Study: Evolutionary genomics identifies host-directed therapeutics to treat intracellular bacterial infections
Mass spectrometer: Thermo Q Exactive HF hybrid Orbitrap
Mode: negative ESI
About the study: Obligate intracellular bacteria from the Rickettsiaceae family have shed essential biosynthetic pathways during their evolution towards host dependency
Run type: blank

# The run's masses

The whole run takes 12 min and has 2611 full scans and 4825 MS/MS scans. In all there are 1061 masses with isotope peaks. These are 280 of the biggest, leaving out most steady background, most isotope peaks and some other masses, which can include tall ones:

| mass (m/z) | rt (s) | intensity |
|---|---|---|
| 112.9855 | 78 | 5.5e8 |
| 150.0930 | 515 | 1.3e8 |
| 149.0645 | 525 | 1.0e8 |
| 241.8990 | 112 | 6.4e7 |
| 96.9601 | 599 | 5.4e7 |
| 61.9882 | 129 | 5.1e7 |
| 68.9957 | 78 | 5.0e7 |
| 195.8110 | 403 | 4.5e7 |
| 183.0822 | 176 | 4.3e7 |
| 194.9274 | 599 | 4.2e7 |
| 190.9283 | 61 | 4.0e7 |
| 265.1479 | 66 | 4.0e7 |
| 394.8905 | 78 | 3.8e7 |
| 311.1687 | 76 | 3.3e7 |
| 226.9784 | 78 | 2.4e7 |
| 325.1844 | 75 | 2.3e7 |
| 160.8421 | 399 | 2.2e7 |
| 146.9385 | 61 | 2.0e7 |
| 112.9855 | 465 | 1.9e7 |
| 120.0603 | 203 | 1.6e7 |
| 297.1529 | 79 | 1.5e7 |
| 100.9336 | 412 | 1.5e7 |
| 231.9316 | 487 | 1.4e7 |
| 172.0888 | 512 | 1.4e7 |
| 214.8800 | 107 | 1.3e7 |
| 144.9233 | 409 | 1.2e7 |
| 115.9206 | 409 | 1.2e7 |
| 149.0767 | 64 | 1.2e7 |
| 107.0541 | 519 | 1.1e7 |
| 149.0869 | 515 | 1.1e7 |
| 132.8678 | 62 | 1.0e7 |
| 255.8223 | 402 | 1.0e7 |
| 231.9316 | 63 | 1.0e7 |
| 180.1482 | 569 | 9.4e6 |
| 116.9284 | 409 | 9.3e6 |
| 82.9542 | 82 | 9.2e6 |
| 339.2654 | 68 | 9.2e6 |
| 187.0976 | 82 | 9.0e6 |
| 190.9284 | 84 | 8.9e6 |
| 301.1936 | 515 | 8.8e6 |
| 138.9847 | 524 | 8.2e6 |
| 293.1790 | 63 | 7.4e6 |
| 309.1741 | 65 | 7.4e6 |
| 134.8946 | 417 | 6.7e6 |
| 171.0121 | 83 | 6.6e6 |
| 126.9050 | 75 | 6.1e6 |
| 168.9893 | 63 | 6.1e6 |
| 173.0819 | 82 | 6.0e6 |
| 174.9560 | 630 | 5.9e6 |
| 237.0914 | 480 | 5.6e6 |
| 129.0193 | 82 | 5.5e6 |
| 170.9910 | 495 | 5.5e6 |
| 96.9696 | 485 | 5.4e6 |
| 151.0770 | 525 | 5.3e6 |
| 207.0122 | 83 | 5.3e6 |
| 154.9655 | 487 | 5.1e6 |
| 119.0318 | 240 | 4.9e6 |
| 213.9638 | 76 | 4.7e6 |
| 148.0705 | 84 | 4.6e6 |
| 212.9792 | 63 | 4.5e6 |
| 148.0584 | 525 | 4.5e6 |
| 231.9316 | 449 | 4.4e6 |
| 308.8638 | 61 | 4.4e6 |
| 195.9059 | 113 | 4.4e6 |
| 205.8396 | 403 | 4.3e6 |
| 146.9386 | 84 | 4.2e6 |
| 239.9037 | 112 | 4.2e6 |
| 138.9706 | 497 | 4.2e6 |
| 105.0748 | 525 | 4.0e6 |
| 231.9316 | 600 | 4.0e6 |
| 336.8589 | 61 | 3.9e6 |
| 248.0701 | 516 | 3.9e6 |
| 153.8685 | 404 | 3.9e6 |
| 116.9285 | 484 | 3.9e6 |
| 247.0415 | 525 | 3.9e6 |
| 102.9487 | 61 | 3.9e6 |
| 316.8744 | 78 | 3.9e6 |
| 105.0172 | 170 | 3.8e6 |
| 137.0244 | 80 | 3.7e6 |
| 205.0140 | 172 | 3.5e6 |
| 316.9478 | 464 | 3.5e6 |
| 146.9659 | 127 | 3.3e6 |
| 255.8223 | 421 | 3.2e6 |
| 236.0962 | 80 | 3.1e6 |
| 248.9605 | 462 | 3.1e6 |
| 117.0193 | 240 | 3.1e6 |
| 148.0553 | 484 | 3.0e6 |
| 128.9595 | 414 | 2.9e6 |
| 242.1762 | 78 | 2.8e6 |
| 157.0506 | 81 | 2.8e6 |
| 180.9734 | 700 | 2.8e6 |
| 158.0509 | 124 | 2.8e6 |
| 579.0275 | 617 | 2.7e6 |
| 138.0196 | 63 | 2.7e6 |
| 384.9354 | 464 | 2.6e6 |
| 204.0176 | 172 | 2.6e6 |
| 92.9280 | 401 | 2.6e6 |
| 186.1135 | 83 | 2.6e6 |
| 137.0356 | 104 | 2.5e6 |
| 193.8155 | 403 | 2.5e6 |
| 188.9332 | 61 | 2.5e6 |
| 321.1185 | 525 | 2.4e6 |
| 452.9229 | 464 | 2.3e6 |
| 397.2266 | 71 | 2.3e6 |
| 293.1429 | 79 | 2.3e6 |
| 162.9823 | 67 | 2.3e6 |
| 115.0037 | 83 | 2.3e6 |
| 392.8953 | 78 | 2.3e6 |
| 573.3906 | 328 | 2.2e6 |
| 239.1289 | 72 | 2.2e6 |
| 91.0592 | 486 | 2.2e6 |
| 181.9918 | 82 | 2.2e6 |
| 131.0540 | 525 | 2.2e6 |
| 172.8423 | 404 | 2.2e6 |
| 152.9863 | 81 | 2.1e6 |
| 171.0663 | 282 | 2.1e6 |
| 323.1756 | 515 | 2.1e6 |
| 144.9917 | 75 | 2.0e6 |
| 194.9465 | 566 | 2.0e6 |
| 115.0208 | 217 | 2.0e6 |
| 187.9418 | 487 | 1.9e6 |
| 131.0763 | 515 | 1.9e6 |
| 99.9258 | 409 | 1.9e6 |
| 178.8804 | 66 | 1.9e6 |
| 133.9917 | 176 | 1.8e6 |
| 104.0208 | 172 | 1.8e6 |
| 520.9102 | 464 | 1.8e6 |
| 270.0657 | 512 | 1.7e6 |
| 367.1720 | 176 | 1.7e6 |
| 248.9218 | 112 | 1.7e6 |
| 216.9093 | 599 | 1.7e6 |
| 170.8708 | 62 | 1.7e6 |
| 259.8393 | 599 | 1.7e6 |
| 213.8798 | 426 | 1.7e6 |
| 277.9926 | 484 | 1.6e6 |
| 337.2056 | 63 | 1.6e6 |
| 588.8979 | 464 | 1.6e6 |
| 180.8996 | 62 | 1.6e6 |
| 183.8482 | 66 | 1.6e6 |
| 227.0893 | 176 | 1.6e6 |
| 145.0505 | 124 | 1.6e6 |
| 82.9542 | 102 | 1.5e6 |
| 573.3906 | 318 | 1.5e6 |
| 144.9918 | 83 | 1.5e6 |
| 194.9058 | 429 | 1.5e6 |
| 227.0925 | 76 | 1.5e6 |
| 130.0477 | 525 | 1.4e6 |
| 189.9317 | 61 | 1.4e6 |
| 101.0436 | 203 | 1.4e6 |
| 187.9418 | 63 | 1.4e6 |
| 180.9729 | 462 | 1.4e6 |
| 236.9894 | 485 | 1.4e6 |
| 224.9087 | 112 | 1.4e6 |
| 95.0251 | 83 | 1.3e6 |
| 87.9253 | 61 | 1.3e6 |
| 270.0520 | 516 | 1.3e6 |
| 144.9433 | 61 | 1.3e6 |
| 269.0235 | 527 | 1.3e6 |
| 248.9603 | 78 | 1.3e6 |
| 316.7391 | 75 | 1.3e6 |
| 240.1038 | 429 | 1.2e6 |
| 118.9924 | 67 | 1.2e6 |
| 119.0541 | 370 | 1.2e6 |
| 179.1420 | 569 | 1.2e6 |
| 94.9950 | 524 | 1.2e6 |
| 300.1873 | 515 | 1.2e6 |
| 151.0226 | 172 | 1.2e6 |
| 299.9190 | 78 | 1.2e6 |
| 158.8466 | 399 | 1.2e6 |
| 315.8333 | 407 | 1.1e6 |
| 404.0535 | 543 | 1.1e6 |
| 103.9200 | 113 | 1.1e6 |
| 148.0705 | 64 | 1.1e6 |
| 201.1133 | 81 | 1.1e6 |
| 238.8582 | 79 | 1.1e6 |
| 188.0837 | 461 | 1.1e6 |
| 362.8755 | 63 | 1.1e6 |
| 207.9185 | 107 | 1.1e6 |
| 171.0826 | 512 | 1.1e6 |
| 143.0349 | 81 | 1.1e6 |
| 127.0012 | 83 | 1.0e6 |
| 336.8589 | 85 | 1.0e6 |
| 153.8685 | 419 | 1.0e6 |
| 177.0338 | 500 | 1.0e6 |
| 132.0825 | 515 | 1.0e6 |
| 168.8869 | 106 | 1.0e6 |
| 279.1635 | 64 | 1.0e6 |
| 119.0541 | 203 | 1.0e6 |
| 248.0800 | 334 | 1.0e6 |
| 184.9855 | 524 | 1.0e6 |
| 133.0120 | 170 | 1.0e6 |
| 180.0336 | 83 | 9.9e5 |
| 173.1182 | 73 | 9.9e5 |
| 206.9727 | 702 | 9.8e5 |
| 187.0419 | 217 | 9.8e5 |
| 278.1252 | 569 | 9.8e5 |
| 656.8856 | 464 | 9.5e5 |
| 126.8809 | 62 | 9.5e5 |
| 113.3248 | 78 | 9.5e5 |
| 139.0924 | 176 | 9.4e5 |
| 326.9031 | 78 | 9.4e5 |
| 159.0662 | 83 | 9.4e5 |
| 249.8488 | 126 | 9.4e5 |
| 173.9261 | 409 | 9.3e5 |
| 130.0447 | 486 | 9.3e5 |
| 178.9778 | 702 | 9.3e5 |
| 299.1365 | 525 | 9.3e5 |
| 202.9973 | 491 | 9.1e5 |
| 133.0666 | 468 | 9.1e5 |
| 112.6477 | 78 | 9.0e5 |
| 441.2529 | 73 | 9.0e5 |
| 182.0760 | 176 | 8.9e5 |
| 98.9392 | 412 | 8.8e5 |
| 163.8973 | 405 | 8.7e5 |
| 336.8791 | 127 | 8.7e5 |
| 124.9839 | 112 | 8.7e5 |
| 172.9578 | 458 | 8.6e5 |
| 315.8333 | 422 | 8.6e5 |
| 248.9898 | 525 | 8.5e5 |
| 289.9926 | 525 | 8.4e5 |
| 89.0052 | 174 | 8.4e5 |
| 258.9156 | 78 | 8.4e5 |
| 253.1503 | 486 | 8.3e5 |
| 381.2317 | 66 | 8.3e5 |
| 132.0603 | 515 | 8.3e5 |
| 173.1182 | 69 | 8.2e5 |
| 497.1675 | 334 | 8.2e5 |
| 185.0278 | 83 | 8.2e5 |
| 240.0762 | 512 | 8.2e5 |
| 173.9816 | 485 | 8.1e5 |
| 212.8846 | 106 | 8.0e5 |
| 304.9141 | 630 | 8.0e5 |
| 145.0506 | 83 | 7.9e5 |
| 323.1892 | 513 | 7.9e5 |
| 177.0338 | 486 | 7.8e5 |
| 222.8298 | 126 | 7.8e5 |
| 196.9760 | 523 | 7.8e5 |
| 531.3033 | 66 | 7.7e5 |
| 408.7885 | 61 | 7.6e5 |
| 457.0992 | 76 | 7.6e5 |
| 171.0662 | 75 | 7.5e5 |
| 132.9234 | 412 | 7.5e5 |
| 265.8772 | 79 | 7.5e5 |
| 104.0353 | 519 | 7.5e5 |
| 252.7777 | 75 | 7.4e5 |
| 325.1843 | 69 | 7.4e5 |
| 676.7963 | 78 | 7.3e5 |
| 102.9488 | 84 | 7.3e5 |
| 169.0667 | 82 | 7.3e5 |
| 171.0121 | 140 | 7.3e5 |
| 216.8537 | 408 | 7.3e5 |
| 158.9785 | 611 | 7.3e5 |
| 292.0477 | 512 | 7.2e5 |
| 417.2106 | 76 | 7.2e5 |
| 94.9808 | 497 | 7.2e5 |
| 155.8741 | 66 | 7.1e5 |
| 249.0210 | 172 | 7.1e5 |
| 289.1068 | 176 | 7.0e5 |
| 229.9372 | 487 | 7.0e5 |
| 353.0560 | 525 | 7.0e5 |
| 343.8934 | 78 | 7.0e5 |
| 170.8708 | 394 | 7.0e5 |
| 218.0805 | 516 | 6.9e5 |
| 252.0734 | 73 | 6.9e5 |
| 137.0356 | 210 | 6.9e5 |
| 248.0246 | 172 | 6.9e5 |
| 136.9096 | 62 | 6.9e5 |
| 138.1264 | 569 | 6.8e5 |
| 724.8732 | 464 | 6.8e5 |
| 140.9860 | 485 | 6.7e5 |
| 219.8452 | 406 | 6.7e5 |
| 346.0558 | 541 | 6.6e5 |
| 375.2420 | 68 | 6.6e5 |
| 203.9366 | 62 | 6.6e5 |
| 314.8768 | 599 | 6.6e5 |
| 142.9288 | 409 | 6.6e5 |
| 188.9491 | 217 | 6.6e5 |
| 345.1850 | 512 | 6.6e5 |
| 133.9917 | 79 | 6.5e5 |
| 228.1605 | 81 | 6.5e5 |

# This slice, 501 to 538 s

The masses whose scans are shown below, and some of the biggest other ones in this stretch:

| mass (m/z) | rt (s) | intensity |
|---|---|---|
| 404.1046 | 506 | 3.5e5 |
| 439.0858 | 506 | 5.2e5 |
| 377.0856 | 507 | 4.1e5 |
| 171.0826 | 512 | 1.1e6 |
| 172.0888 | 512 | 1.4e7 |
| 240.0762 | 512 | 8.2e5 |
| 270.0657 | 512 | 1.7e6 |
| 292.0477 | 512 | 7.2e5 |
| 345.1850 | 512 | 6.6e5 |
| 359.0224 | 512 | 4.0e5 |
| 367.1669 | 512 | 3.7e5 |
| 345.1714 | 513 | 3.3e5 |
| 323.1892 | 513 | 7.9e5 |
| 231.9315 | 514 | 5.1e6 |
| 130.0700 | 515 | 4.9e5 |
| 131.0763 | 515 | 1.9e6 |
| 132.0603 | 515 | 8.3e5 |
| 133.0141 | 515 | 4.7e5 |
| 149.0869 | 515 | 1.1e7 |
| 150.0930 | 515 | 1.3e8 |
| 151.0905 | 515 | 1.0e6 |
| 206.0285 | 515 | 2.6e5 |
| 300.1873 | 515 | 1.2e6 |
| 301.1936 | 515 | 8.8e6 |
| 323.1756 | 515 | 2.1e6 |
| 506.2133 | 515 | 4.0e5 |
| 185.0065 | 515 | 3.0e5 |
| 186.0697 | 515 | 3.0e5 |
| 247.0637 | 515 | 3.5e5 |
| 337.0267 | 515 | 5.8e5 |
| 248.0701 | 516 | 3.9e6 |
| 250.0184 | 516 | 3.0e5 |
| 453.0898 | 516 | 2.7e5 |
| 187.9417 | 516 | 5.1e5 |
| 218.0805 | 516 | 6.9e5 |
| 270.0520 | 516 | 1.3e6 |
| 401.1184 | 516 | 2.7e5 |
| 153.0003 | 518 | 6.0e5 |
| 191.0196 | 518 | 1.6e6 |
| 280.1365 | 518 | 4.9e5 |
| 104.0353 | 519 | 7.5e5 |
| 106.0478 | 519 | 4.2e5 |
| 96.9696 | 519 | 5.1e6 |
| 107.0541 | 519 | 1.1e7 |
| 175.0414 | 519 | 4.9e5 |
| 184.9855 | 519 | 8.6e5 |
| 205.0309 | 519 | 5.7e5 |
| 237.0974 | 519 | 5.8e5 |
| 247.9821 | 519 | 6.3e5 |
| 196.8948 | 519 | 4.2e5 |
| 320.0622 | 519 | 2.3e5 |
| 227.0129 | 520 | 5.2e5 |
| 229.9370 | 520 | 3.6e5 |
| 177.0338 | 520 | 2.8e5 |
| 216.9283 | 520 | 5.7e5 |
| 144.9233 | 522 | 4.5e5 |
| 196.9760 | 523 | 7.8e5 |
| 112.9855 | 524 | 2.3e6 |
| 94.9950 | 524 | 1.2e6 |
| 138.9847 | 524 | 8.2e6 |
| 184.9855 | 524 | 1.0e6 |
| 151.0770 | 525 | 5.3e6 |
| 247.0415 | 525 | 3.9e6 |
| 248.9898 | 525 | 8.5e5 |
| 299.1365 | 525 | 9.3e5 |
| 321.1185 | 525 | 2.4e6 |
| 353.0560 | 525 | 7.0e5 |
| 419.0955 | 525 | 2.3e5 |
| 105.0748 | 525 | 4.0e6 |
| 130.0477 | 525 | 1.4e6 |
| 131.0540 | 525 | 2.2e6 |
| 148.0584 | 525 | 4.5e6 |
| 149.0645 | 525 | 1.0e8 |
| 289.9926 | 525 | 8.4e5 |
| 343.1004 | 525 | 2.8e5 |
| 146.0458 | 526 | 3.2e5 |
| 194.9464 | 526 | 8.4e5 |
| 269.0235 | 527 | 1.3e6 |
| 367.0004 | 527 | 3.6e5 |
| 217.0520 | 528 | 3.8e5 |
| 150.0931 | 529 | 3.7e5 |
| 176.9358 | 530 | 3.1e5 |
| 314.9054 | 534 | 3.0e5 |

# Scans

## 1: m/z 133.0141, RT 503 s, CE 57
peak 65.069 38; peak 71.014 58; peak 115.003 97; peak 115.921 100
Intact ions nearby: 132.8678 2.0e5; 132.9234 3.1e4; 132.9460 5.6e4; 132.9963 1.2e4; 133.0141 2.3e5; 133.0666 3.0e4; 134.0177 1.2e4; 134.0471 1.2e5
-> Ion formula C4H5O5-; adduct and structure open. The spectrum may be mixed.
Peak assignments:
- m/z 115.003 C4H3O4- loss of H2O
- m/z 71.014 C3H3O2- loss of CH2O3

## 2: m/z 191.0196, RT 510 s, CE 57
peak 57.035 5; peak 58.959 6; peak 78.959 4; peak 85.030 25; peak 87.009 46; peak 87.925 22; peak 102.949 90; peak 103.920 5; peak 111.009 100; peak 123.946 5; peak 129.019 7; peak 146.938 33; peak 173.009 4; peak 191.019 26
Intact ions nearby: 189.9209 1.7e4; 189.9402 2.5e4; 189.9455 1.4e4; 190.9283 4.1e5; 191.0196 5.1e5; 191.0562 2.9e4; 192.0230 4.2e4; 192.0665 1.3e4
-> Likely Citric acid, O=C(O)CC(O)(CC(=O)O)C(=O)O (C6H8O7, [M-H]-). Likely class: Carboxylic acids and derivatives.
Peak assignments:
- m/z 191.019 C6H7O7- (precursor)
- m/z 129.019 C5H5O4- loss of CH2O3
- m/z 111.009 C5H3O3- loss of CH4O4
- m/z 87.009 C3H3O3-
- m/z 85.030 C4H5O2-
- m/z 57.035 C3H5O-
Possible structures for C6H8O7 [M-H]- (probability):
- Citric acid, O=C(O)CC(O)(CC(=O)O)C(=O)O: 87%
- none of these: 13%

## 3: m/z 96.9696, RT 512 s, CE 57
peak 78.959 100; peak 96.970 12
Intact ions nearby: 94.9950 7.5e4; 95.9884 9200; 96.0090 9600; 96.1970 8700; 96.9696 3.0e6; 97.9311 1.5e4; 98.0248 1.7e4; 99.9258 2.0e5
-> Ion formula H2O4P-; adduct and structure open. Possibly formed in the source.
Peak assignments:
- m/z 96.970 H2O4P- (precursor)
- m/z 78.959 O3P- loss of H2O

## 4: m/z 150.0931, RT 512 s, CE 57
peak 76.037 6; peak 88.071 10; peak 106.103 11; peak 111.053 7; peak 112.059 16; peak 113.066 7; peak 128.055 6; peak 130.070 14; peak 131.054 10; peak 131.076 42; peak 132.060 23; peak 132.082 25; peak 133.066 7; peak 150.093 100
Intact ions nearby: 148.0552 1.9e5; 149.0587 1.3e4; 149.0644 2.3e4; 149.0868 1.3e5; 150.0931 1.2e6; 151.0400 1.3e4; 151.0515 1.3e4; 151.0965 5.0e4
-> Mass differences fit H2O to 132.082, CO2 to 106.103.

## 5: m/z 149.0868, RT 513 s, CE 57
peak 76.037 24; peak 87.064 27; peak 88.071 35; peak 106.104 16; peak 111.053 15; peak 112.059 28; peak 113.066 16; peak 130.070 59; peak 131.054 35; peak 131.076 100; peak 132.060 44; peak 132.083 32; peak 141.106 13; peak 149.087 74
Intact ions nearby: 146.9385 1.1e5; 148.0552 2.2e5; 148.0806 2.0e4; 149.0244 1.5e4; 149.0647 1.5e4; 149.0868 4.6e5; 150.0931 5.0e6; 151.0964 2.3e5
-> Mass differences fit NH3 to 132.060, H2O to 131.076, 2 H2O to 113.066.

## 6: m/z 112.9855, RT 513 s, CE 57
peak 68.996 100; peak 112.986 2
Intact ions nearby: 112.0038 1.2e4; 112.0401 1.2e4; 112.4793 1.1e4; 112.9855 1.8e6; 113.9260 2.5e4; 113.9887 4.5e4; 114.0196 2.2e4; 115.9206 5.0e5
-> [M-H]- of C2HF3O2; best candidate, uncertain: Trifluoroacetic acid, O=C(O)C(F)(F)F.
Peak assignments:
- m/z 112.986 C2F3O2- (precursor)
- m/z 68.996 CF3- loss of CO2
Possible structures for C2HF3O2 [M-H]- (probability):
- Trifluoroacetic acid, O=C(O)C(F)(F)F: 60%
- 2,2-difluoro-2-hydroxyacetyl fluoride, O=C(F)C(O)(F)F: 10%
- 3,3,4-trifluorodioxetane, FC1OOC1(F)F: 4%
- none of these: 26%

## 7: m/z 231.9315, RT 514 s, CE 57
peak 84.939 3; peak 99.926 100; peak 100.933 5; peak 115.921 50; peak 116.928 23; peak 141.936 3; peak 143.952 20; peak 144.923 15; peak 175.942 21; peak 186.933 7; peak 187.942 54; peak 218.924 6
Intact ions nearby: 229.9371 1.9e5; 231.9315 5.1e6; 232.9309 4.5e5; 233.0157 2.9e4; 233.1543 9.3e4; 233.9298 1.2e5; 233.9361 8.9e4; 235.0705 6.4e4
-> Reads as inorganic or metal-containing ion.

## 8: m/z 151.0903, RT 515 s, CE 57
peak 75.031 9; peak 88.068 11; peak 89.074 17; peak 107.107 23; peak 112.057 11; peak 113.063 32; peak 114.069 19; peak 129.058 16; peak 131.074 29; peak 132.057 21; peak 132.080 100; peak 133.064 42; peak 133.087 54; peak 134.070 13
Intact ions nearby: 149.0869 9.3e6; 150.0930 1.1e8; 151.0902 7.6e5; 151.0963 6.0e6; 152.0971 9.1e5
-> Unknown. The spectrum may be mixed.

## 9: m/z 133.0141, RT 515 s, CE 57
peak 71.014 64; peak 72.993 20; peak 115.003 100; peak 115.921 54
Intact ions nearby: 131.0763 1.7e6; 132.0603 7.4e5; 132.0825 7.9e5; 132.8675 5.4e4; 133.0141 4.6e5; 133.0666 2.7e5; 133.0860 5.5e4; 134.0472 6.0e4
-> Ion formula C4H5O5-; adduct and structure open. A better scan would help confirm this.
Peak assignments:
- m/z 115.003 C4H3O4- loss of H2O
- m/z 72.993 C2HO3- loss of C2H4O2
- m/z 71.014 C3H3O2- loss of CH2O3

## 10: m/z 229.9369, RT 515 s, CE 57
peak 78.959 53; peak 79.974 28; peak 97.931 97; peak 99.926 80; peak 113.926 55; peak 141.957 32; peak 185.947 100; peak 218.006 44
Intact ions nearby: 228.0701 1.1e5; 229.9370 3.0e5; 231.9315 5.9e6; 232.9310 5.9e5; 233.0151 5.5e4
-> Reads as inorganic or metal-containing ion.

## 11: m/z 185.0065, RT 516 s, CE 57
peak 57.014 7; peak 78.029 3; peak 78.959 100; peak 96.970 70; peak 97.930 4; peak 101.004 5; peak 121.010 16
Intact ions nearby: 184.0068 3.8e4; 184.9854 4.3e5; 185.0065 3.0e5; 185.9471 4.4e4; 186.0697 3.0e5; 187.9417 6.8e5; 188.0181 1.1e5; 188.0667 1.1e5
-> Reads as inorganic or metal-containing ion. The spectrum may be mixed.

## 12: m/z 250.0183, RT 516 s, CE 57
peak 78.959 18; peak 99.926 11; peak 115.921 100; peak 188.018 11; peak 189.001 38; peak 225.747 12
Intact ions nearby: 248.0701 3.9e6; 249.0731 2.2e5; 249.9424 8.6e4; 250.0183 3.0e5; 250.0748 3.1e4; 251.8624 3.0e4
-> Reads as inorganic or metal-containing ion.

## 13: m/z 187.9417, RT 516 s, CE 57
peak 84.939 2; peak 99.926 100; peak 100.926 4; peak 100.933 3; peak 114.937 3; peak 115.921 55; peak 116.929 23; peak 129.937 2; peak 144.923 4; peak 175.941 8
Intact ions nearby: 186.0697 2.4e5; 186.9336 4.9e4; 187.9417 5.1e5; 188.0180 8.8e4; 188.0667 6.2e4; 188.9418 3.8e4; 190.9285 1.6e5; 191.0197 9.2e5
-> Reads as inorganic or metal-containing ion.

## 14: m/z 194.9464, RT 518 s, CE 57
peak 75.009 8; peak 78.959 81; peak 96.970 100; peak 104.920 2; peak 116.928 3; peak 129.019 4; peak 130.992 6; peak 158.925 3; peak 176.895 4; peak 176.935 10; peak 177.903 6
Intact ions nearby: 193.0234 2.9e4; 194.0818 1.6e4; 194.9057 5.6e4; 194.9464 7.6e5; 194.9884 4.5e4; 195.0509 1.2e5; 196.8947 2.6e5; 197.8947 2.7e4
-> Reads as inorganic or metal-containing ion.

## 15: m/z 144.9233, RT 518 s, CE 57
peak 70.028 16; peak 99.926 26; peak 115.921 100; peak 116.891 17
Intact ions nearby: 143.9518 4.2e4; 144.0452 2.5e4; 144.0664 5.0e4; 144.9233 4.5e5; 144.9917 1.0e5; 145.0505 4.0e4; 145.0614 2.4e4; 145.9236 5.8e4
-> Reads as inorganic or metal-containing ion.

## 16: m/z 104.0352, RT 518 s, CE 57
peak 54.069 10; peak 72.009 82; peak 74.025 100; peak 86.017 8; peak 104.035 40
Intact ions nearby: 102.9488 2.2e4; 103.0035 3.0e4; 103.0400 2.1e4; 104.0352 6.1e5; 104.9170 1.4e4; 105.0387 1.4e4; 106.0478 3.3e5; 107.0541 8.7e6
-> C3H6NO3-; most likely C3H7NO3 as [M-H]-. No structure assigned. Likely class: Carboxylic acids and derivatives.
Peak assignments:
- m/z 104.035 C3H6NO3- (precursor)
- m/z 74.025 C2H4NO2- loss of CH2O
- m/z 72.009 C2H2NO2- loss of CH4O
Possible structures for C3H7NO3 [M-H]- (probability):
- SERINE, NC(CO)C(=O)O: 21%
- 2,3-dihydroxypropanamide, NC(=O)C(O)CO: 4%
- none of these: 75%

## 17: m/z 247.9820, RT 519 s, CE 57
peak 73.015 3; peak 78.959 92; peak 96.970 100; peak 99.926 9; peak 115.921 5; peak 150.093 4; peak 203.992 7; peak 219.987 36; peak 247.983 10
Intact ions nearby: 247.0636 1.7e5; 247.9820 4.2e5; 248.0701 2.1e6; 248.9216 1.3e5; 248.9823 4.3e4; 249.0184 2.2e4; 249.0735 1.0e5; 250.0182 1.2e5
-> Reads as inorganic or metal-containing ion. The spectrum may be mixed.

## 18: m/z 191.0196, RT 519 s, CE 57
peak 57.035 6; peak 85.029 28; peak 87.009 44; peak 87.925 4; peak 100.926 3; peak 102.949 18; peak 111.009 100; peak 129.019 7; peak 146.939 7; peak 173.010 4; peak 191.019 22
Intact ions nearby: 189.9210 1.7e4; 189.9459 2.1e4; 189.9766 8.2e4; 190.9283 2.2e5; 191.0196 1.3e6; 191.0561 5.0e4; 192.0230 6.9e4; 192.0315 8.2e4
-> [M-H]-, C6H8O7, O=C(O)CC(O)(CC(=O)O)C(=O)O, Citric acid [level 2] Stereochemistry is not determined.
Peak assignments:
- m/z 191.019 C6H7O7- (precursor)
- m/z 173.010 C6H5O6- loss of H2O
- m/z 129.019 C5H5O4- loss of CH2O3
- m/z 111.009 C5H3O3- loss of CH4O4
- m/z 87.009 C3H3O3-
- m/z 85.029 C4H5O2-
- m/z 57.035 C3H5O-

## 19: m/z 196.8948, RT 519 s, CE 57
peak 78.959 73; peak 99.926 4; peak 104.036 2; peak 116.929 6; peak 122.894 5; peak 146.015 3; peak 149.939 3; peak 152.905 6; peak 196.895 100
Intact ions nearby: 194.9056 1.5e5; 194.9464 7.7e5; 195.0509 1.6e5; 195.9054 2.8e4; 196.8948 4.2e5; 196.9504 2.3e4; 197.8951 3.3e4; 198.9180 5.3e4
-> Reads as inorganic or metal-containing ion.

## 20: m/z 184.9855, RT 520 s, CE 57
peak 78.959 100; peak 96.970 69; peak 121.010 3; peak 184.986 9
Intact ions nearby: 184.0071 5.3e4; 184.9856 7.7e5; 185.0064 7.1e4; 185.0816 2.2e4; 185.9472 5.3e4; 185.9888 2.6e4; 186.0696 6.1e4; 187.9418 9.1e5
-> C3H6O7P-; most likely C3H7O7P as [M-H]-. No structure assigned.
Peak assignments:
- m/z 184.986 C3H6O7P- (precursor)
- m/z 96.970 H2O4P- loss of C3H4O3
- m/z 78.959 O3P-
Possible structures for C3H7O7P [M-H]- (probability):
- 3-phosphoglyceric acid, O=C(O)C(O)COP(=O)(O)O: 8%
- 2-phosphoglyceric acid, O=C(O)C(CO)OP(=O)(O)O: 8%
- none of these: 84%

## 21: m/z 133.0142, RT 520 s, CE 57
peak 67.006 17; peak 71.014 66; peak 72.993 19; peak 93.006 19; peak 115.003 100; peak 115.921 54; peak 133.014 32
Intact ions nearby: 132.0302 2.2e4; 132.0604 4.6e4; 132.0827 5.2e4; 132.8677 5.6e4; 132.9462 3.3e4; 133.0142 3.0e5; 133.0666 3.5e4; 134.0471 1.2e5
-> Ion formula C4H5O5-; adduct and structure open. A better scan would help confirm this.
Peak assignments:
- m/z 133.014 C4H5O5- (precursor)
- m/z 115.003 C4H3O4- loss of H2O
- m/z 72.993 C2HO3- loss of C2H4O2
- m/z 71.014 C3H3O2- loss of CH2O3

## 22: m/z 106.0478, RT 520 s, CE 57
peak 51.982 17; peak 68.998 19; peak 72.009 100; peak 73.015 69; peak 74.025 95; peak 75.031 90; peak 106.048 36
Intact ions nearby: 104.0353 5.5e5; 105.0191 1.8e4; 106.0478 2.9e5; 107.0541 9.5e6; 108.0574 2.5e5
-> Unknown.

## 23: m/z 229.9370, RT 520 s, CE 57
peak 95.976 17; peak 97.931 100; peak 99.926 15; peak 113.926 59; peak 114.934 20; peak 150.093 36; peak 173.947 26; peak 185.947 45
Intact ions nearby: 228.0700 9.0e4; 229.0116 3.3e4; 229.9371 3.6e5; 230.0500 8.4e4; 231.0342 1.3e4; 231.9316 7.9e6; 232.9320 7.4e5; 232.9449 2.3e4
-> Reads as inorganic or metal-containing ion.

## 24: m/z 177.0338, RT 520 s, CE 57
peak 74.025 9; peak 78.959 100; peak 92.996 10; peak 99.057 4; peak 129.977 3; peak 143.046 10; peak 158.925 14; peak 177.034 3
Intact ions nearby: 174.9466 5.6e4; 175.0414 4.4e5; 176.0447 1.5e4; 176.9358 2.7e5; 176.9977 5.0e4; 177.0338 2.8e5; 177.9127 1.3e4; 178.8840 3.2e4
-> Ion formula C5H9N2O3S-; adduct and structure open. A better scan would help confirm this. Much of the strong signal is not assigned to this ion. The spectrum may be mixed.

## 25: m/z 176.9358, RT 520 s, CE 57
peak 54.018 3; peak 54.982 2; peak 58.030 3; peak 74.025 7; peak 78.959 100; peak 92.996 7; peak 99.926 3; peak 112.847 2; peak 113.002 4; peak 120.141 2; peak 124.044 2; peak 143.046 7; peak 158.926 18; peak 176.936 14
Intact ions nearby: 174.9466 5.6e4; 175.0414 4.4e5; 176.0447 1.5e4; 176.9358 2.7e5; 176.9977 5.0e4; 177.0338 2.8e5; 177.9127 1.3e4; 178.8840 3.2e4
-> Mass differences fit H3PO4 to 78.959. The spectrum may be mixed.

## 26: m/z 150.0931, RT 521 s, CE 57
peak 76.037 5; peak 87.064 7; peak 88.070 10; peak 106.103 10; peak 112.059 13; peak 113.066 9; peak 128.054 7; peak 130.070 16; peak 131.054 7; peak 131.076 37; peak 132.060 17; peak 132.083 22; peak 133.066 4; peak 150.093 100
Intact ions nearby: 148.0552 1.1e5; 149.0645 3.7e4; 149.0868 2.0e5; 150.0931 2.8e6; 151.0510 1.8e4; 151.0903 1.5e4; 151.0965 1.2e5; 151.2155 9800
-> Mass differences fit H2O to 132.083, CO2 to 106.103.

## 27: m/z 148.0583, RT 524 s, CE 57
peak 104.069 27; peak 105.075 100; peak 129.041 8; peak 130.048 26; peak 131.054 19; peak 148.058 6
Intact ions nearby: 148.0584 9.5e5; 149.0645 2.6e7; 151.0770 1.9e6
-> Mass differences fit H2O to 130.048, CO2 to 104.069.

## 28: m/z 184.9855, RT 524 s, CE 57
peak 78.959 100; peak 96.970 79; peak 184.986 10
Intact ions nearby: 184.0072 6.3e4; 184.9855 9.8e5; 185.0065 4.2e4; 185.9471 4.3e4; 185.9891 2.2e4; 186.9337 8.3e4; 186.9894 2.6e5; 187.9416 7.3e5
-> [M-H]- of C3H7O7P; best candidate, uncertain: 3-phosphoglyceric acid, O=C(O)C(O)COP(=O)(O)O.
Peak assignments:
- m/z 184.986 C3H6O7P- (precursor)
- m/z 96.970 H2O4P- loss of C3H4O3
- m/z 78.959 O3P-
Possible structures for C3H7O7P [M-H]- (probability):
- 3-phosphoglyceric acid, O=C(O)C(O)COP(=O)(O)O: 59%
- 2-phosphoglyceric acid, O=C(O)C(CO)OP(=O)(O)O: 22%
- phosphono 2,3-dihydroxypropanoate, O=C(OP(=O)(O)O)C(O)CO: 3%
- none of these: 16%

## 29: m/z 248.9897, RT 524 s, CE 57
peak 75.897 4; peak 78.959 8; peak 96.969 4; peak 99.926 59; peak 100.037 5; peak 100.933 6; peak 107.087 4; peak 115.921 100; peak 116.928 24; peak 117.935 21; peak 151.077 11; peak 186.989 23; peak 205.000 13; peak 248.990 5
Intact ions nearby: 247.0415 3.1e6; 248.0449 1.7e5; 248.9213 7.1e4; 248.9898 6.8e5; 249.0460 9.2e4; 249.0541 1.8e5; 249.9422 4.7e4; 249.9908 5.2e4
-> Reads as inorganic or metal-containing ion.

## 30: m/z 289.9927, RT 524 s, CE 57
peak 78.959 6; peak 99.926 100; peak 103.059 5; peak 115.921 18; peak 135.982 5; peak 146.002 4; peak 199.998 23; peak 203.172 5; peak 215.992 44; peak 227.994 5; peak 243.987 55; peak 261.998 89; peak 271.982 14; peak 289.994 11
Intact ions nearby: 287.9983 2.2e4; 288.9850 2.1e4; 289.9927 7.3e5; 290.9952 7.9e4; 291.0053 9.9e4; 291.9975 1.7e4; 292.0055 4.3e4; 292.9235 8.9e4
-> Mass differences fit H2O to 271.982, CO to 261.998, CH2O2 to 243.987, C2H2O3 to 215.992.

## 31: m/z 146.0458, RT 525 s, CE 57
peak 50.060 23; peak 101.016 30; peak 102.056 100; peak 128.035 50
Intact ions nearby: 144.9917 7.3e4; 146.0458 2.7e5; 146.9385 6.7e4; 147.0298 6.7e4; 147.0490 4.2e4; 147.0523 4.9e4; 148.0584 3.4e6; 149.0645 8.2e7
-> [M-H]- of C5H9NO4; best candidate, uncertain: glutamic acid, NC(CCC(=O)O)C(=O)O. Likely class: Carboxylic acids and derivatives.
Peak assignments:
- m/z 128.035 C5H6NO3- loss of H2O
- m/z 102.056 C4H8NO2- loss of CO2
Possible structures for C5H9NO4 [M-H]- (probability):
- glutamic acid, NC(CCC(=O)O)C(=O)O: 60%
- threo-beta-Methylaspartic acid, CC(C(=O)O)C(N)C(=O)O: 4%
- 3-Aminopentanedioic acid, NC(CC(=O)O)CC(=O)O: 4%
- none of these: 32%

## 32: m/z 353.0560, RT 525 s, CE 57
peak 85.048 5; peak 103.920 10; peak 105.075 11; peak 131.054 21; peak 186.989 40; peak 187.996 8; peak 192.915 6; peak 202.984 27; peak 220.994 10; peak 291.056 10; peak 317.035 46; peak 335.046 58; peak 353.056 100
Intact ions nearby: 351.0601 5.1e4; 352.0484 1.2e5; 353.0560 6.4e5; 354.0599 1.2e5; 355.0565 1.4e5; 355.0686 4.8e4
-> Mass differences fit H2O to 335.046, 2 H2O to 317.035.

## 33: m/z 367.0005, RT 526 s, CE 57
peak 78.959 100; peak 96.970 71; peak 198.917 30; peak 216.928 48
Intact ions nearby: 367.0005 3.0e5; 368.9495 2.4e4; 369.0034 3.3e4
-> Reads as inorganic or metal-containing ion.

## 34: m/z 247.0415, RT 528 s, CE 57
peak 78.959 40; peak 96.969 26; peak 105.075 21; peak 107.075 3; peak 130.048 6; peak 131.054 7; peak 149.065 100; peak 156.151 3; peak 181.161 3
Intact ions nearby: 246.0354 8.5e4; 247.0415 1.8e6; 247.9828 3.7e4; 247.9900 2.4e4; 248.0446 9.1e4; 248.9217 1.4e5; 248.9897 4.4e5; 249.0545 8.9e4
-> Mass differences fit H3PO4 to 149.065. Tentative formulas, best first: C6H16O6PS-, score 0.14.

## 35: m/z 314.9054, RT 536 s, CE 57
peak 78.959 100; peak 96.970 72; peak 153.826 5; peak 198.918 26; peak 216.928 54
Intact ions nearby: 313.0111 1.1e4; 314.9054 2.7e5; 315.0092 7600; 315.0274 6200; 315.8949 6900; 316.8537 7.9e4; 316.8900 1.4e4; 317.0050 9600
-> Reads as inorganic or metal-containing ion.

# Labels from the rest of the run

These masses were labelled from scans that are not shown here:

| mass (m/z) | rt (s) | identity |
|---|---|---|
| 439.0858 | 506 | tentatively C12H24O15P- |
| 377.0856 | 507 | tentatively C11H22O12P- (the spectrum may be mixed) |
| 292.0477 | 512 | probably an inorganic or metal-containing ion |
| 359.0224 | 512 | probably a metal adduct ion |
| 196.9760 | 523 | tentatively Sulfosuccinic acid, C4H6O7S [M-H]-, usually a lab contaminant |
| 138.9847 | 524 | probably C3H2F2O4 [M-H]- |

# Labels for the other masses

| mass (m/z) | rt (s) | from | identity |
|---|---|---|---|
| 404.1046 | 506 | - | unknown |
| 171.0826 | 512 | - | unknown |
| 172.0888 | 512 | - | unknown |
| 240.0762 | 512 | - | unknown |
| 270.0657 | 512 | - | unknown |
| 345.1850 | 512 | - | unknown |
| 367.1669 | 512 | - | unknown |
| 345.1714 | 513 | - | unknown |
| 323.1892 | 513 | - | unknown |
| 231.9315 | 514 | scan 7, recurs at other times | probably an inorganic or metal-containing ion (perhaps background, or a peak's tail) |
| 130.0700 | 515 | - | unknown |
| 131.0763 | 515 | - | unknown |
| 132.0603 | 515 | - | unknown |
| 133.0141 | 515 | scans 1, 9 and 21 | C4H5O5- (the spectrum may be mixed) |
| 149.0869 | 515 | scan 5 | unknown |
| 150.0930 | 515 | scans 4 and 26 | unknown |
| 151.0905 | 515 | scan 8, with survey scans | probably an isotope peak of 150.0930 |
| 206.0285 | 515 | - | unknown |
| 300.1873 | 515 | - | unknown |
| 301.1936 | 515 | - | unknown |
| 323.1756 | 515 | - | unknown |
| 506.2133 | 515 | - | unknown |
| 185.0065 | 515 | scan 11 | probably an inorganic or metal-containing ion |
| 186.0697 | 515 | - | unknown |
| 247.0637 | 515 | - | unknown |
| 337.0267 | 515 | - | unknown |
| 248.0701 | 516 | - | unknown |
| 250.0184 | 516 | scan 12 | probably an inorganic or metal-containing ion |
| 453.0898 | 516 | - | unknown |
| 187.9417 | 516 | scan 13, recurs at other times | probably an inorganic or metal-containing ion (perhaps background, or a peak's tail) |
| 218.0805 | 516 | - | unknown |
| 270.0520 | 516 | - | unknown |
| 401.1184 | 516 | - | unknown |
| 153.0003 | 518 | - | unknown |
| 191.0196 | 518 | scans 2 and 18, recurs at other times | likely Citric acid, C6H8O7 [M-H]- (perhaps background, or a peak's tail) |
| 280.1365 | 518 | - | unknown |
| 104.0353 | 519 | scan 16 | probably C3H7NO3 [M-H]- |
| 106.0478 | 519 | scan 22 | unknown |
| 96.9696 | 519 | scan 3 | probably H2O4P- |
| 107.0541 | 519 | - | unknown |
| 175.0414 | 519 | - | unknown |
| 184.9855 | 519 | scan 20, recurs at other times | probably C3H7O7P [M-H]- (perhaps background, or a peak's tail) |
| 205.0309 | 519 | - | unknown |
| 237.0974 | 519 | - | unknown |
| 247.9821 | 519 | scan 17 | probably an inorganic or metal-containing ion |
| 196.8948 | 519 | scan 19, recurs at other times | probably an inorganic or metal-containing ion (perhaps background, or a peak's tail) |
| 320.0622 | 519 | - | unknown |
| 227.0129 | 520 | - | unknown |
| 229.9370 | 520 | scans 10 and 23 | probably an inorganic or metal-containing ion |
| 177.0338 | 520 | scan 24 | probably C5H9N2O3S- (the spectrum may be mixed) |
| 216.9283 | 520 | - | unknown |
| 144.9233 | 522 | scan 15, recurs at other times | probably an inorganic or metal-containing ion (perhaps background, or a peak's tail) |
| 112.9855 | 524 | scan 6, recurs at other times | tentatively Trifluoroacetic acid, C2HF3O2 [M-H]-, usually a lab contaminant (perhaps background, or a peak's tail) |
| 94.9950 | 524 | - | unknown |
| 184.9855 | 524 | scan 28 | tentatively 3-phosphoglyceric acid, C3H7O7P [M-H]- |
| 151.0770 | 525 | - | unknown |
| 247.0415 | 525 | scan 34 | unknown |
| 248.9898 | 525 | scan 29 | probably an inorganic or metal-containing ion |
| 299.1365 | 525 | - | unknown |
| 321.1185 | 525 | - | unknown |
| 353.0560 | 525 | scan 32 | unknown |
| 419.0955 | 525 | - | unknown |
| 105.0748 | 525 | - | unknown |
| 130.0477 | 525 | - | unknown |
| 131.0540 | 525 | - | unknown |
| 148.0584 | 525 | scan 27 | unknown |
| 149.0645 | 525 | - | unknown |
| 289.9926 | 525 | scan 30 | unknown |
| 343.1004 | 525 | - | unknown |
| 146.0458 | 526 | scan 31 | tentatively glutamic acid, C5H9NO4 [M-H]- |
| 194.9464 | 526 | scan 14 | probably an inorganic or metal-containing ion |
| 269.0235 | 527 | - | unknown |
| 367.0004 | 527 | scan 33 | probably an inorganic or metal-containing ion |
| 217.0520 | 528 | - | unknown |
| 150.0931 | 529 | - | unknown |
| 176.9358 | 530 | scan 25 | unknown |
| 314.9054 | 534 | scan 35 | probably an inorganic or metal-containing ion |